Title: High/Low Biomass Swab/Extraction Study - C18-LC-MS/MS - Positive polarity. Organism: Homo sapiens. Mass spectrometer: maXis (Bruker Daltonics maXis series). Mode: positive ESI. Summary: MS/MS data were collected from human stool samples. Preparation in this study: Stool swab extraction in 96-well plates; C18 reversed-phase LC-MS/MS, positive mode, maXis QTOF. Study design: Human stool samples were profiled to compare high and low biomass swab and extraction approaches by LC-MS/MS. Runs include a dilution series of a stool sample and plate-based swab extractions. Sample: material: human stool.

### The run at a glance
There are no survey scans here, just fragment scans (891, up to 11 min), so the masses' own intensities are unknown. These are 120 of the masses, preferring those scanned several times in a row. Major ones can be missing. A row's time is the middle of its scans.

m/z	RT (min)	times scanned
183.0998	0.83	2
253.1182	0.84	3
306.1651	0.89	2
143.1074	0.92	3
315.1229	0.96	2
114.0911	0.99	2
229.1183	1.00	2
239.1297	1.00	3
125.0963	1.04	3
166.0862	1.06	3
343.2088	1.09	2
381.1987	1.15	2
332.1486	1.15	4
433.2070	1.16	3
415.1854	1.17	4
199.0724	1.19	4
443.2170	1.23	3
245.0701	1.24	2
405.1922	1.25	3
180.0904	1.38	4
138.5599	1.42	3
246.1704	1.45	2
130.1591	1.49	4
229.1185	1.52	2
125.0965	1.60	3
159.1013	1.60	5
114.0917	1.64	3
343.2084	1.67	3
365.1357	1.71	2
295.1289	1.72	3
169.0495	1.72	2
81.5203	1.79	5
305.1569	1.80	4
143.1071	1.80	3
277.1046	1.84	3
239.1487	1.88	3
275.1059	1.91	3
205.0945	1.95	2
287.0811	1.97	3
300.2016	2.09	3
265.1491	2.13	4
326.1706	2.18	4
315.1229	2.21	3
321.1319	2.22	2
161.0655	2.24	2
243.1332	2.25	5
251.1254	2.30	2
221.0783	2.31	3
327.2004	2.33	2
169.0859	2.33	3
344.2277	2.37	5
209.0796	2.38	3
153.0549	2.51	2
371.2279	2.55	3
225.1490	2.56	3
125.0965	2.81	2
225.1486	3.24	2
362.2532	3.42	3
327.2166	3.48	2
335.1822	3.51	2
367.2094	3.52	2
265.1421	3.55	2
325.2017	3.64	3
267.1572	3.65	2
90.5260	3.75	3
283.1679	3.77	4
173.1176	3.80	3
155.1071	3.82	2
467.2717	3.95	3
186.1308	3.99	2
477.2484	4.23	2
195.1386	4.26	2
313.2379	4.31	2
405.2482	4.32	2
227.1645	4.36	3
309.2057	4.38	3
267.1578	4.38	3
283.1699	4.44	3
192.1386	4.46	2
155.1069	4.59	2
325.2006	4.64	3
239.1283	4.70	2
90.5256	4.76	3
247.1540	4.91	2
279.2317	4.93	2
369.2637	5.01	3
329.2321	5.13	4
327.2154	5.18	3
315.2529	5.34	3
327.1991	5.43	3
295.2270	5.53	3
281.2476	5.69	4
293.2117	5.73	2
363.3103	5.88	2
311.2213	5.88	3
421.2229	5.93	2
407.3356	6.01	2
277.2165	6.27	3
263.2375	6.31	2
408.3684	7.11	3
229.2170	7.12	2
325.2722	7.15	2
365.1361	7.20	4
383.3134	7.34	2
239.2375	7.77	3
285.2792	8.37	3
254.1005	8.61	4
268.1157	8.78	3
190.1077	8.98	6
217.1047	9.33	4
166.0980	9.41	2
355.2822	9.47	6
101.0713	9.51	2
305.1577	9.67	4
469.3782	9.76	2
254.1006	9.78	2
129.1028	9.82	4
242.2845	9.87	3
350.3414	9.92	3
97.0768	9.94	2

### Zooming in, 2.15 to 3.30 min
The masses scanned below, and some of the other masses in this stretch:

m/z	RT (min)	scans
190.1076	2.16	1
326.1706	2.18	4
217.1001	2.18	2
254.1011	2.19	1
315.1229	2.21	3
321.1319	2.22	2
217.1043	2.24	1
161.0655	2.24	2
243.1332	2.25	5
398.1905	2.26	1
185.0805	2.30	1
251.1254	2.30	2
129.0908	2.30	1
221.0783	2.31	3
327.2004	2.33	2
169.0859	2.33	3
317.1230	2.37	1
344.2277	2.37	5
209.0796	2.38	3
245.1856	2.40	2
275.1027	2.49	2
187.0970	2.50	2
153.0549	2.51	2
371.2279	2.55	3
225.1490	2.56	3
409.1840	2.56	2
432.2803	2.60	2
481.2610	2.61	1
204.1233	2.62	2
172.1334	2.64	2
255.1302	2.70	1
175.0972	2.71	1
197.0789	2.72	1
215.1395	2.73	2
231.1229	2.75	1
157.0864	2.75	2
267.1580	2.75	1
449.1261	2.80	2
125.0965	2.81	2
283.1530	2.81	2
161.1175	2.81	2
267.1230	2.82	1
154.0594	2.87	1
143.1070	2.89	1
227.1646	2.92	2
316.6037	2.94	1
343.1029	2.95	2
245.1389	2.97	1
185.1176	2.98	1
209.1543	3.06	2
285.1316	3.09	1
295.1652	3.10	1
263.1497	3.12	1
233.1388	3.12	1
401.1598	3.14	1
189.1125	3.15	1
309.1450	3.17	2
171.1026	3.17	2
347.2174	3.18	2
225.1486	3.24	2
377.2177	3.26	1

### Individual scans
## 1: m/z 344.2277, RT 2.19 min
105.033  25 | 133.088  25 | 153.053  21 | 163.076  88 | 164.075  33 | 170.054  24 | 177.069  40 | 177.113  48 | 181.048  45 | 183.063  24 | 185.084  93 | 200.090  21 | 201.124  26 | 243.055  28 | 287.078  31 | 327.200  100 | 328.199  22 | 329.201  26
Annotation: Composition C14H34NO8+; not identified further. This scan alone may not settle the call.

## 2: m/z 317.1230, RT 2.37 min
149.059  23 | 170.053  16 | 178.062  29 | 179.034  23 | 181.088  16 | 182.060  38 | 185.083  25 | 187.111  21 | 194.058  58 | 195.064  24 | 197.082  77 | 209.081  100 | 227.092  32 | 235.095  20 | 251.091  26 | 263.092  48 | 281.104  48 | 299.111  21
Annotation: Ion C14H21O8+, likely [M+H]+ of C14H20O8; structure open.
Assigned peaks: 149.059 C9H9O2+; 187.111 C13H15O+; 197.082 C10H13O4+; 209.081 C11H13O4+; 227.092 C11H15O5+ (loss of C3H6O3); 235.095 C13H15O4+; 251.091 C13H15O5+; 263.092 C14H15O5+ (loss of 3 H2O); 281.104 C14H17O6+ (loss of 2 H2O); 299.111 C14H19O7+ (loss of H2O)

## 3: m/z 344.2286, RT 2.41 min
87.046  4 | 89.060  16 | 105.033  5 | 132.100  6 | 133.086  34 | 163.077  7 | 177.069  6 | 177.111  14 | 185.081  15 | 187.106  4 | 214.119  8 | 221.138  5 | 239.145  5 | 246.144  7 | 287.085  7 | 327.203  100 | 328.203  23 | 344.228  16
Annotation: Best structure, with high confidence: heptaethylene glycol, OCCOCCOCCOCCOCCOCCOCCO (C14H30O8, [M+NH4]+). Likely class: Organooxygen compounds.
Assigned peaks: 89.060 C4H9O2+ (*CCOCCO); 105.033 C7H5O+; 133.086 C6H13O3+ (*CCOCCOCCO); 163.077 C10H11O2+; 185.081 C9H13O4+; 327.203 C14H31O8+ (loss of NH3); 344.228 C14H34NO8+ precursor
Ranked candidates for C14H30O8 [M+NH4]+: 0.92 heptaethylene glycol, OCCOCCOCCOCCOCCOCCOCCO; 0.08 something else

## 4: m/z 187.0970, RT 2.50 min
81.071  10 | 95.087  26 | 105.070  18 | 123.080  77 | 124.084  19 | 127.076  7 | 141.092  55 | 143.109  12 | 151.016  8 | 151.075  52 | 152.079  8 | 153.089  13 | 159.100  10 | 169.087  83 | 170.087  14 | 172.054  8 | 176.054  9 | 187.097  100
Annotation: Ion C9H15O4+, likely [M+H]+ of C9H14O4; structure open.
Assigned peaks: 81.071 C6H9+; 95.087 C7H11+ (loss of C2H4O4); 105.070 C8H9+; 123.080 C8H11O+ (loss of CH2O2 + H2O); 127.076 C7H11O2+ (loss of C2H4O2); 141.092 C8H13O2+ (loss of CH2O2); 151.075 C9H11O2+ (loss of 2 H2O); 159.100 C8H15O3+ (loss of CO); 169.087 C9H13O3+ (loss of H2O); 187.097 C9H15O4+ precursor

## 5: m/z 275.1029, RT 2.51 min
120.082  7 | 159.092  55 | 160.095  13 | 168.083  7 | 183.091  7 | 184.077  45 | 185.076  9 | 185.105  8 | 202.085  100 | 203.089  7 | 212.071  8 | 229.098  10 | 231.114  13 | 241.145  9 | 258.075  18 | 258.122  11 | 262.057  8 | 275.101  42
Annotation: Best formula C14H14N2O4 as [M+H]+; not identified further.
Assigned peaks: 120.082 C8H10N+; 159.092 C10H11N2+; 183.091 C12H11N2+ (loss of C2H4O4); 184.077 C12H10NO+ (loss of C2H5NO3); 202.085 C12H12NO2+ (loss of C2H3NO2); 212.071 C13H10NO2+ (loss of CH5NO2); 229.098 C13H13N2O2+ (loss of CH2O2); 231.114 C13H15N2O2+ (loss of CO2); 258.075 C14H12NO4+ (loss of NH3); 275.101 C14H15N2O4+ precursor

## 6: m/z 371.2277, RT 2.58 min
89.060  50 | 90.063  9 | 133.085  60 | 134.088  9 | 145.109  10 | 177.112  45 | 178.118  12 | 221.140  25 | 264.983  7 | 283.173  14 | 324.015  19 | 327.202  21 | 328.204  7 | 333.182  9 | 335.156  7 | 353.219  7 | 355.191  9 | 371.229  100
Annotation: Composition C16H35O9+; not identified further.
Assigned peaks: 89.060 C4H9O2+; 133.085 C6H13O3+; 177.112 C8H17O4+; 221.140 C10H21O5+; 283.173 C12H27O7+ (loss of C4H8O2); 327.202 C14H31O8+ (loss of C2H4O); 353.219 C16H33O8+ (loss of H2O); 371.229 C16H35O9+ precursor

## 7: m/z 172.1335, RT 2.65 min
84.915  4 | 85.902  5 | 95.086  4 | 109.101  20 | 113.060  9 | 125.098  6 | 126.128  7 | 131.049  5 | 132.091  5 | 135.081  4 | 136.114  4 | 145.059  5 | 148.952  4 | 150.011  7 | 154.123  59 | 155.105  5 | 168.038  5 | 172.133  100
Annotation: Composition C9H18NO2+; not identified further. May be an in-source fragment.
Assigned peaks: 95.086 C7H11+ (loss of C2H7NO2); 109.101 C8H13+ (loss of CH5NO2); 113.060 C6H9O2+ (loss of C3H9N); 125.098 C8H13O+ (loss of CH5NO); 126.128 C8H16N+ (loss of CH2O2); 136.114 C9H14N+ (loss of 2 H2O); 154.123 C9H16NO+ (loss of H2O); 172.133 C9H18NO2+ precursor

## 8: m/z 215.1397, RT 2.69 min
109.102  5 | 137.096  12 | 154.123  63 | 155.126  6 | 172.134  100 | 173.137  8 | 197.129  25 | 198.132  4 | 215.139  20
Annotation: Composition C10H19N2O3+; not identified further.
Assigned peaks: 109.102 C8H13+; 137.096 C9H13O+ (loss of CH6N2O2); 154.123 C9H16NO+ (loss of CH3NO2); 172.134 C9H18NO2+ (loss of HNCO); 197.129 C10H17N2O2+ (loss of H2O); 215.139 C10H19N2O3+ precursor

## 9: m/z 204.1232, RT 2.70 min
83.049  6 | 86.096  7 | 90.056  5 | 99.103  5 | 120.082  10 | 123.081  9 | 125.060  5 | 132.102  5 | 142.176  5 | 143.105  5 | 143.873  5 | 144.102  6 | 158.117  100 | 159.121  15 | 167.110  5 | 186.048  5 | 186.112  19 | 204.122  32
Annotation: Composition C9H18NO4+; not identified further. Likely class: Carboxylic acids and derivatives.
Assigned peaks: 83.049 C5H7O+; 86.096 C5H12N+; 90.056 C3H8NO2+; 120.082 C8H10N+; 123.081 C8H11O+; 125.060 C7H9O2+; 132.102 C6H14NO2+ (loss of C3H4O2); 144.102 C7H14NO2+ (loss of C2H4O2); 158.117 C8H16NO2+ (loss of CH2O2); 186.112 C9H16NO3+ (loss of H2O); 204.122 C9H18NO4+ precursor

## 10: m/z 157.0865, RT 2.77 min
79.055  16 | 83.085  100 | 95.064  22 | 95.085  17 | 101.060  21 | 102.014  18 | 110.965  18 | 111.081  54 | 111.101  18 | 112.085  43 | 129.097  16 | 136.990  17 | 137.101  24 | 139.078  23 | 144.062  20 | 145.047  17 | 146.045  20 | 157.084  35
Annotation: Composition C8H13O3+; not identified further.

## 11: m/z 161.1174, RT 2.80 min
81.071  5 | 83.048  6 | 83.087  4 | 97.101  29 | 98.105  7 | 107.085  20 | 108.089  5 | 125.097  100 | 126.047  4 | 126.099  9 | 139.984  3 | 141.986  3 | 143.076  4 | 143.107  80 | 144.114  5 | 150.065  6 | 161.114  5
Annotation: Ion C8H17O3+, likely [M+H]+ of C8H16O3; structure open.
Assigned peaks: 81.071 C6H9+; 83.087 C6H11+ (loss of C2H6O3); 97.101 C7H13+ (loss of CH2O2 + H2O); 107.085 C8H11+ (loss of 3 H2O); 125.097 C8H13O+ (loss of 2 H2O); 143.107 C8H15O2+ (loss of H2O)
Ranked candidates for C8H16O3 [M+H]+: 0.26 3-Hydroxyoctanoic acid, CCCCCC(O)CC(=O)O; 0.18 8-Hydroxyoctanoic acid, O=C(O)CCCCCCCO; 0.10 7-Hydroxyoctanoic acid, CC(O)CCCCCC(=O)O; 0.46 something else

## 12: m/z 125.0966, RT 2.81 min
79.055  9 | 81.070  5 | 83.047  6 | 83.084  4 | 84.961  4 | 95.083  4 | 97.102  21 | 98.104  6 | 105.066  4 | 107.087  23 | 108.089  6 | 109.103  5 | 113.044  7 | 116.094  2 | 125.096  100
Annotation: Elutes with scan 11, and together they fit one molecule, C8H16O3, as [M+H]+ there and [M+H-2H2O]+ here. That would make the ion C8H13O+.
Assigned peaks: 79.055 C6H7+ (loss of C2H6O); 81.070 C6H9+ (loss of C2H4O); 97.102 C7H13+ (loss of CO); 107.087 C8H11+ (loss of H2O); 125.096 C8H13O+ precursor
Ranked candidates for C8H12O [M+H]+: 0.08 2-methylidene-3-prop-1-en-2-yloxolane, C=C(C)C1CCOC1=C; 0.07 5-methyl-3-methylidenehex-4-en-2-one, C=C(C=C(C)C)C(C)=O; 0.05 5-methylcyclohex-2-ene-1-carbaldehyde, CC1CC=CC(C=O)C1; 0.04 5-Methyl-3-methylene-5-hexen-2-one, C=C(C)CC(=C)C(C)=O; 0.76 something else

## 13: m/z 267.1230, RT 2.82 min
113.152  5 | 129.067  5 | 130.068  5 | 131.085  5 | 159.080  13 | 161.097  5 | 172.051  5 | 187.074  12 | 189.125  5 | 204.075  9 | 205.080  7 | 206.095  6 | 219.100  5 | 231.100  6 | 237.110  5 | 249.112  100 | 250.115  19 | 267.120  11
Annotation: Ion C14H19O5+, likely [M+H]+ of C14H18O5; structure open.
Assigned peaks: 131.085 C10H11+; 159.080 C11H11O+; 161.097 C11H13O+; 187.074 C12H11O2+; 219.100 C13H15O3+ (loss of CH4O2); 231.100 C14H15O3+ (loss of 2 H2O); 237.110 C13H17O4+ (loss of CH2O); 249.112 C14H17O4+ (loss of H2O); 267.120 C14H19O5+ precursor

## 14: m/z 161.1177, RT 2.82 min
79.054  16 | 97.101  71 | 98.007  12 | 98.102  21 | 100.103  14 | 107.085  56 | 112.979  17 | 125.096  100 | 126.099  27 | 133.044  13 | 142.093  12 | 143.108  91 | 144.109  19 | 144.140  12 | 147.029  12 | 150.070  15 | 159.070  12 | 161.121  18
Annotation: Ion C8H17O3+, likely [M+H]+ of C8H16O3; structure open. This scan alone may not settle the call.
Assigned peaks: 79.054 C6H7+; 97.101 C7H13+ (loss of CH2O2 + H2O); 107.085 C8H11+ (loss of 3 H2O); 125.096 C8H13O+ (loss of 2 H2O); 143.108 C8H15O2+ (loss of H2O)
Ranked candidates for C8H16O3 [M+H]+: 0.23 3-Hydroxyoctanoic acid, CCCCCC(O)CC(=O)O; 0.16 8-Hydroxyoctanoic acid, O=C(O)CCCCCCCO; 0.09 7-Hydroxyoctanoic acid, CC(O)CCCCCC(=O)O; 0.52 something else

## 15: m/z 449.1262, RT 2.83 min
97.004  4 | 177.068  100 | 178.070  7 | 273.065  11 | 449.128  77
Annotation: [M+H]+ of C15H31O9P3; best candidate, uncertain: CCC1(COP(C)(=O)OCC2(CC)COP(C)(=O)OC2)COP(C)(=O)OC1. Likely class: Organic phosphonic acids and derivatives.
Assigned peaks: 97.004 CH6O3P+; 177.068 C7H14O3P+; 273.065 C8H19O6P2+; 449.128 C15H32O9P3+ precursor
Ranked candidates for C15H31O9P3 [M+H]+: 0.66 CCC1(COP(C)(=O)OCC2(CC)COP(C)(=O)OC2)COP(C)(=O)OC1; 0.34 something else

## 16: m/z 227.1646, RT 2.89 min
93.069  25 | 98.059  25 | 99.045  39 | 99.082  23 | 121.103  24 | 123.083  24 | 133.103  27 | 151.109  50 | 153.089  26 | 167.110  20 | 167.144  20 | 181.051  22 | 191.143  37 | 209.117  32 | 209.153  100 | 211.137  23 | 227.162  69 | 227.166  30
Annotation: Composition C13H23O3+; not identified further. Much of the strong signal is not assigned to this ion.

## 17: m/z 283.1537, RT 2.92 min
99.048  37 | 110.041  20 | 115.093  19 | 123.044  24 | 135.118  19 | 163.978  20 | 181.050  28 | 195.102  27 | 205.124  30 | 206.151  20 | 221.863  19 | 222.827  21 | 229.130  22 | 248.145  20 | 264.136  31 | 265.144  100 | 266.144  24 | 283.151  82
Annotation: Mass differences fit H2O to 265.144. Fragments with one fitting formula: 135.118 C10H15+. No confident formula. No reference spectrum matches.

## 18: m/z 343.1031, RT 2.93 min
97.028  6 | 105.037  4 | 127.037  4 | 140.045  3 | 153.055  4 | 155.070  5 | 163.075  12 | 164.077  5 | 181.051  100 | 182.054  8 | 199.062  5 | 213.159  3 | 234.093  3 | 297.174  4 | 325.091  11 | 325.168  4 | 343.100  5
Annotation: Composition C15H19O9+; not identified further.
Assigned peaks: 97.028 C5H5O2+; 153.055 C8H9O3+; 155.070 C8H11O3+; 163.075 C10H11O2+; 181.051 C9H9O4+; 199.062 C9H11O5+; 325.091 C15H17O8+ (loss of H2O); 343.100 C15H19O9+ precursor

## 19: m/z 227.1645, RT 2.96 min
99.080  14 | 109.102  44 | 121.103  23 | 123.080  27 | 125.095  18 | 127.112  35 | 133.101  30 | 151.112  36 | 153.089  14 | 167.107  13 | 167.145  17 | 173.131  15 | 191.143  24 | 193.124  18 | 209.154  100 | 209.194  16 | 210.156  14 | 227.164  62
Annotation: Composition C13H23O3+; not identified further.
Assigned peaks: 99.080 C6H11O+; 109.102 C8H13+; 123.080 C8H11O+; 127.112 C8H15O+; 133.101 C10H13+; 151.112 C10H15O+ (loss of C3H8O2); 167.107 C10H15O2+ (loss of C3H8O); 173.131 C13H17+ (loss of 3 H2O); 191.143 C13H19O+ (loss of 2 H2O); 193.124 C12H17O2+; 209.154 C13H21O2+ (loss of H2O); 227.164 C13H23O3+ precursor

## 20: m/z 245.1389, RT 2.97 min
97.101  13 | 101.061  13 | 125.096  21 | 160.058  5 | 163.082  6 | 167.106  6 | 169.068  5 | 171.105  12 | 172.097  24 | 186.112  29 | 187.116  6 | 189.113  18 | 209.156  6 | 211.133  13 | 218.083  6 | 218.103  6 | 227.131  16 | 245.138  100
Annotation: Best ion formula, uncertain: C12H21O5+. This scan alone may not settle the call.

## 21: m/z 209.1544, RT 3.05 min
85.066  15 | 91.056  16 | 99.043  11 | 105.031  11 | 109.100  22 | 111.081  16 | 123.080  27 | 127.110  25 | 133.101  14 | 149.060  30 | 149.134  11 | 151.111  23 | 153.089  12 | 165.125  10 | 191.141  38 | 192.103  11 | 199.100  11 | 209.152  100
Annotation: Best ion formula, uncertain: C13H21O2+.

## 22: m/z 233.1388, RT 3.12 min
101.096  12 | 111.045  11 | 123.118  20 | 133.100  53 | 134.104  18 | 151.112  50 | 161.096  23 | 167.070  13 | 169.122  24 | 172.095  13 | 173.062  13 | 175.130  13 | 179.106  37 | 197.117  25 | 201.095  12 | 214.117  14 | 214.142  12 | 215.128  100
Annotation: Composition C11H21O5+; not identified further.
Assigned peaks: 101.096 C6H13O+; 111.045 C6H7O2+; 123.118 C9H15+; 133.100 C10H13+; 151.112 C10H15O+; 161.096 C11H13O+; 167.070 C9H11O3+; 169.122 C10H17O2+ (loss of CH2O2 + H2O); 179.106 C11H15O2+ (loss of 3 H2O); 197.117 C11H17O3+ (loss of 2 H2O); 215.128 C11H19O4+ (loss of H2O)

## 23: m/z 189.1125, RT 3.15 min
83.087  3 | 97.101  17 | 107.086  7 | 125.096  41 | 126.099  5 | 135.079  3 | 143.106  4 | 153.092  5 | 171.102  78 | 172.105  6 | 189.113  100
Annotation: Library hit: Azelaic acid; C9H16O4; [M+H]+; C(CCCCCC(=O)O)CC(=O)O. (Lipids and lipid-like molecules > Fatty Acyls).
Assigned peaks: 97.101 C7H13+ (loss of C2H4O4); 107.086 C8H11+; 125.096 C8H13O+ (loss of CH2O2 + H2O); 135.079 C9H11O+ (loss of 3 H2O); 143.106 C8H15O2+ (loss of CH2O2); 153.092 C9H13O2+ (loss of 2 H2O); 171.102 C9H15O3+ (loss of H2O); 189.113 C9H17O4+ precursor

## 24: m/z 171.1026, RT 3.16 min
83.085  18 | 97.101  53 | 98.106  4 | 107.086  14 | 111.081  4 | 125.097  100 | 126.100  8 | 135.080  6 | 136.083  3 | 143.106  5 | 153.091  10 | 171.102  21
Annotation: Elutes with scan 23, and the two masses fit one molecule, C9H16O4, as [M+H]+ there and [M+H-H2O]+ here. That would make the ion C9H15O3+.
Assigned peaks: 83.085 C6H11+ (loss of C3H4O3); 97.101 C7H13+ (loss of C2H2O3); 107.086 C8H11+ (loss of CH2O2 + H2O); 111.081 C7H11O+ (loss of C2H4O2); 125.097 C8H13O+ (loss of CH2O2); 135.080 C9H11O+ (loss of 2 H2O); 143.106 C8H15O2+ (loss of CO); 153.091 C9H13O2+ (loss of H2O); 171.102 C9H15O3+ precursor

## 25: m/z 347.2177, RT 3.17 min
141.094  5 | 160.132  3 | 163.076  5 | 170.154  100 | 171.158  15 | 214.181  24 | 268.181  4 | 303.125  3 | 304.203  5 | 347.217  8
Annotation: Formula candidates: C16H31N2O6+, score 0.21. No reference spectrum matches.

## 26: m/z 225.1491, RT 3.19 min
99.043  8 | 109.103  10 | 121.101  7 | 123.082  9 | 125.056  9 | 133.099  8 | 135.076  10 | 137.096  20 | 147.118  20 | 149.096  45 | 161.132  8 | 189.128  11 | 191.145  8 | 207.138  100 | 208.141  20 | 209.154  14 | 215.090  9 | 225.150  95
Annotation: Ion C13H21O3+, likely [M+H]+ of C13H20O3; structure open.
Assigned peaks: 99.043 C5H7O2+; 109.103 C8H13+; 121.101 C9H13+; 123.082 C8H11O+; 137.096 C9H13O+ (loss of C4H8O2); 147.118 C11H15+ (loss of C2H6O3); 149.096 C10H13O+ (loss of C3H8O2); 161.132 C12H17+ (loss of CH2O2 + H2O); 189.128 C13H17O+ (loss of 2 H2O); 207.138 C13H19O2+ (loss of H2O); 225.150 C13H21O3+ precursor

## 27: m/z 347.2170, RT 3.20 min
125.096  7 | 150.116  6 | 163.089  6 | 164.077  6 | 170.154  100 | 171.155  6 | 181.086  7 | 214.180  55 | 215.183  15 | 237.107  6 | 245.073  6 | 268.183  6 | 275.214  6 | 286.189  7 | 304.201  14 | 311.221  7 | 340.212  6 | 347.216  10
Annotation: Best ion formula, uncertain: C16H31N2O6+.
Assigned peaks: 125.096 C8H13O+; 170.154 C10H20NO+; 181.086 C10H13O3+; 214.180 C12H24NO2+; 237.107 C8H17N2O6+; 347.216 C16H31N2O6+ precursor
Ranked candidates for C16H30N2O6 [M+H]+: 0.41 CCCCCCCC(=O)NCCN(CCOCC(=O)O)CC(=O)O; 0.59 something else

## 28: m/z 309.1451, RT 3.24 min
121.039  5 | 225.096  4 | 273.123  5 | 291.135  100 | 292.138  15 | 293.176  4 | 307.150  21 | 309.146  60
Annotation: Ion C15H21N2O5+, likely [M+H]+ of C15H20N2O5; structure open.
Assigned peaks: 121.039 C6H5N2O+; 273.123 C15H17N2O3+ (loss of 2 H2O); 291.135 C15H19N2O4+ (loss of H2O); 309.146 C15H21N2O5+ precursor

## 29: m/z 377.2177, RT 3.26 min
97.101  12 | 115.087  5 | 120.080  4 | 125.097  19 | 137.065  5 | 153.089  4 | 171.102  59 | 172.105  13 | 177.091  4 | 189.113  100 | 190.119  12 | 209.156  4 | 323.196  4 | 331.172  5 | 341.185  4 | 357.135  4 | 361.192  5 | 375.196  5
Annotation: Composition C18H33O8+; not identified further. Likely class: Fatty Acyls.
Assigned peaks: 97.101 C7H13+; 125.097 C8H13O+; 171.102 C9H15O3+; 177.091 C11H13O2+; 189.113 C9H17O4+

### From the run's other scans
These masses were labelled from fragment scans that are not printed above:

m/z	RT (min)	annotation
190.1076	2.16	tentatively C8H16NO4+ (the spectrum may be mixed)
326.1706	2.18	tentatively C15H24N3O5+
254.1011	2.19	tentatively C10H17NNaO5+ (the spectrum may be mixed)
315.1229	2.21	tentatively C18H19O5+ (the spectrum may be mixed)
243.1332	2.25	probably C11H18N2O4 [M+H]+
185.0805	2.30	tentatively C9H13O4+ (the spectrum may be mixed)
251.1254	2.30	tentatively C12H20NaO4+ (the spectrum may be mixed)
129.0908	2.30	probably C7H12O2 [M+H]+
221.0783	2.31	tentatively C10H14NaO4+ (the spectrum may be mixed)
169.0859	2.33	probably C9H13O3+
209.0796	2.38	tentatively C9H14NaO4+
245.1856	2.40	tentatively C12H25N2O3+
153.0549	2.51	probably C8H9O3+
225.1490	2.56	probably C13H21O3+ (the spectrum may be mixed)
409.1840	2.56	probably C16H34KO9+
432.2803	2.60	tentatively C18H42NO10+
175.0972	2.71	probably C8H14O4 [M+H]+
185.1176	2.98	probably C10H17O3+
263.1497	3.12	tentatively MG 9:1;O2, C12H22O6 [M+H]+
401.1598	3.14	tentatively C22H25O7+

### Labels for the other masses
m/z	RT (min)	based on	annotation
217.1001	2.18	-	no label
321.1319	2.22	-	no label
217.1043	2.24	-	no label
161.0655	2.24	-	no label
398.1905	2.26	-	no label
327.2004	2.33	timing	probably [M+H]+ of the molecule that gives 344.2277 (heptaethylene glycol), usually a lab contaminant
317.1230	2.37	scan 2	probably C14H20O8 [M+H]+
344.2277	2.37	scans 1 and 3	heptaethylene glycol, C14H30O8 [M+NH4]+, usually a lab contaminant
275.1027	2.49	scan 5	probably C14H14N2O4 [M+H]+
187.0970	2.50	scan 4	probably C9H14O4 [M+H]+
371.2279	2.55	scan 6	C16H35O9+, in a PEG-type series, so probably a contaminant
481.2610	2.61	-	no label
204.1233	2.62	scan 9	C9H18NO4+
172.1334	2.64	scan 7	C9H18NO2+
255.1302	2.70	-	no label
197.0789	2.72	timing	probably [M+Na]+ of the molecule that gives 175.0972 (C8H14O4)
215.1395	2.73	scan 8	C10H19N2O3+
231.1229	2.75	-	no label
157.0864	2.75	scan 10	probably C8H13O3+
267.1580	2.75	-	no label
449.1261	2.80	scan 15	tentatively CCC1(COP(C)(=O)OCC2(CC)COP(C)(=O)OC2)COP(C)(=O)OC1, C15H31O9P3 [M+H]+, usually a lab contaminant
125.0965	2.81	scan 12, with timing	probably [M+H-2H2O]+ of the molecule that gives 161.1175 (C8H16O3)
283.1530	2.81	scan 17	no label
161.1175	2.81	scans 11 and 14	probably C8H16O3 [M+H]+
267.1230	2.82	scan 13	probably C14H18O5 [M+H]+
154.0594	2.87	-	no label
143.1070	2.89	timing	probably [M+H-H2O]+ of the molecule that gives 161.1175 (C8H16O3)
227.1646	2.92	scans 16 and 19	probably C13H23O3+ (the spectrum may be mixed)
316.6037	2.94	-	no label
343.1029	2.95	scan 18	C15H19O9+
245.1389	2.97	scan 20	tentatively C12H21O5+
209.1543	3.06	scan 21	tentatively C13H21O2+
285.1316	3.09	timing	probably [M+Na]+ of the molecule that gives 263.1497 (tentatively MG 9:1;O2)
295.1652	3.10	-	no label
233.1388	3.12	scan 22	C11H21O5+
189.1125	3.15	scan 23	putatively Azelaic acid, C9H16O4 [M+H]+
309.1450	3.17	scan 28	probably C15H20N2O5 [M+H]+
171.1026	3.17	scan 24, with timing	probably [M+H-H2O]+ of the molecule that gives 189.1125 (putatively Azelaic acid)
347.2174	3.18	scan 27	tentatively C16H31N2O6+
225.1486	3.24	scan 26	probably C13H20O3 [M+H]+
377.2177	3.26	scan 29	C18H33O8+

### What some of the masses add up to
- At 2.37 min, 2 masses probably come from one molecule, heptaethylene glycol (C14H30O8), usually a lab contaminant: 344.2277 [M+NH4]+ and 327.2004 [M+H]+.
- At 2.71 min, 2 masses probably come from one molecule, C8H14O4: 175.0972 [M+H]+ and 197.0789 [M+Na]+.
- At 2.81 min, 3 masses probably come from one molecule, C8H16O3: 161.1175 [M+H]+, 143.1070 [M+H-H2O]+ and 125.0965 [M+H-2H2O]+.
- At 3.12 min, 2 masses probably come from one molecule, tentatively MG 9:1;O2 (C12H22O6): 263.1497 [M+H]+ and 285.1316 [M+Na]+.
- At 3.15 min, 2 masses probably come from one molecule, putatively Azelaic acid (C9H16O4): 189.1125 [M+H]+ and 171.1026 [M+H-H2O]+.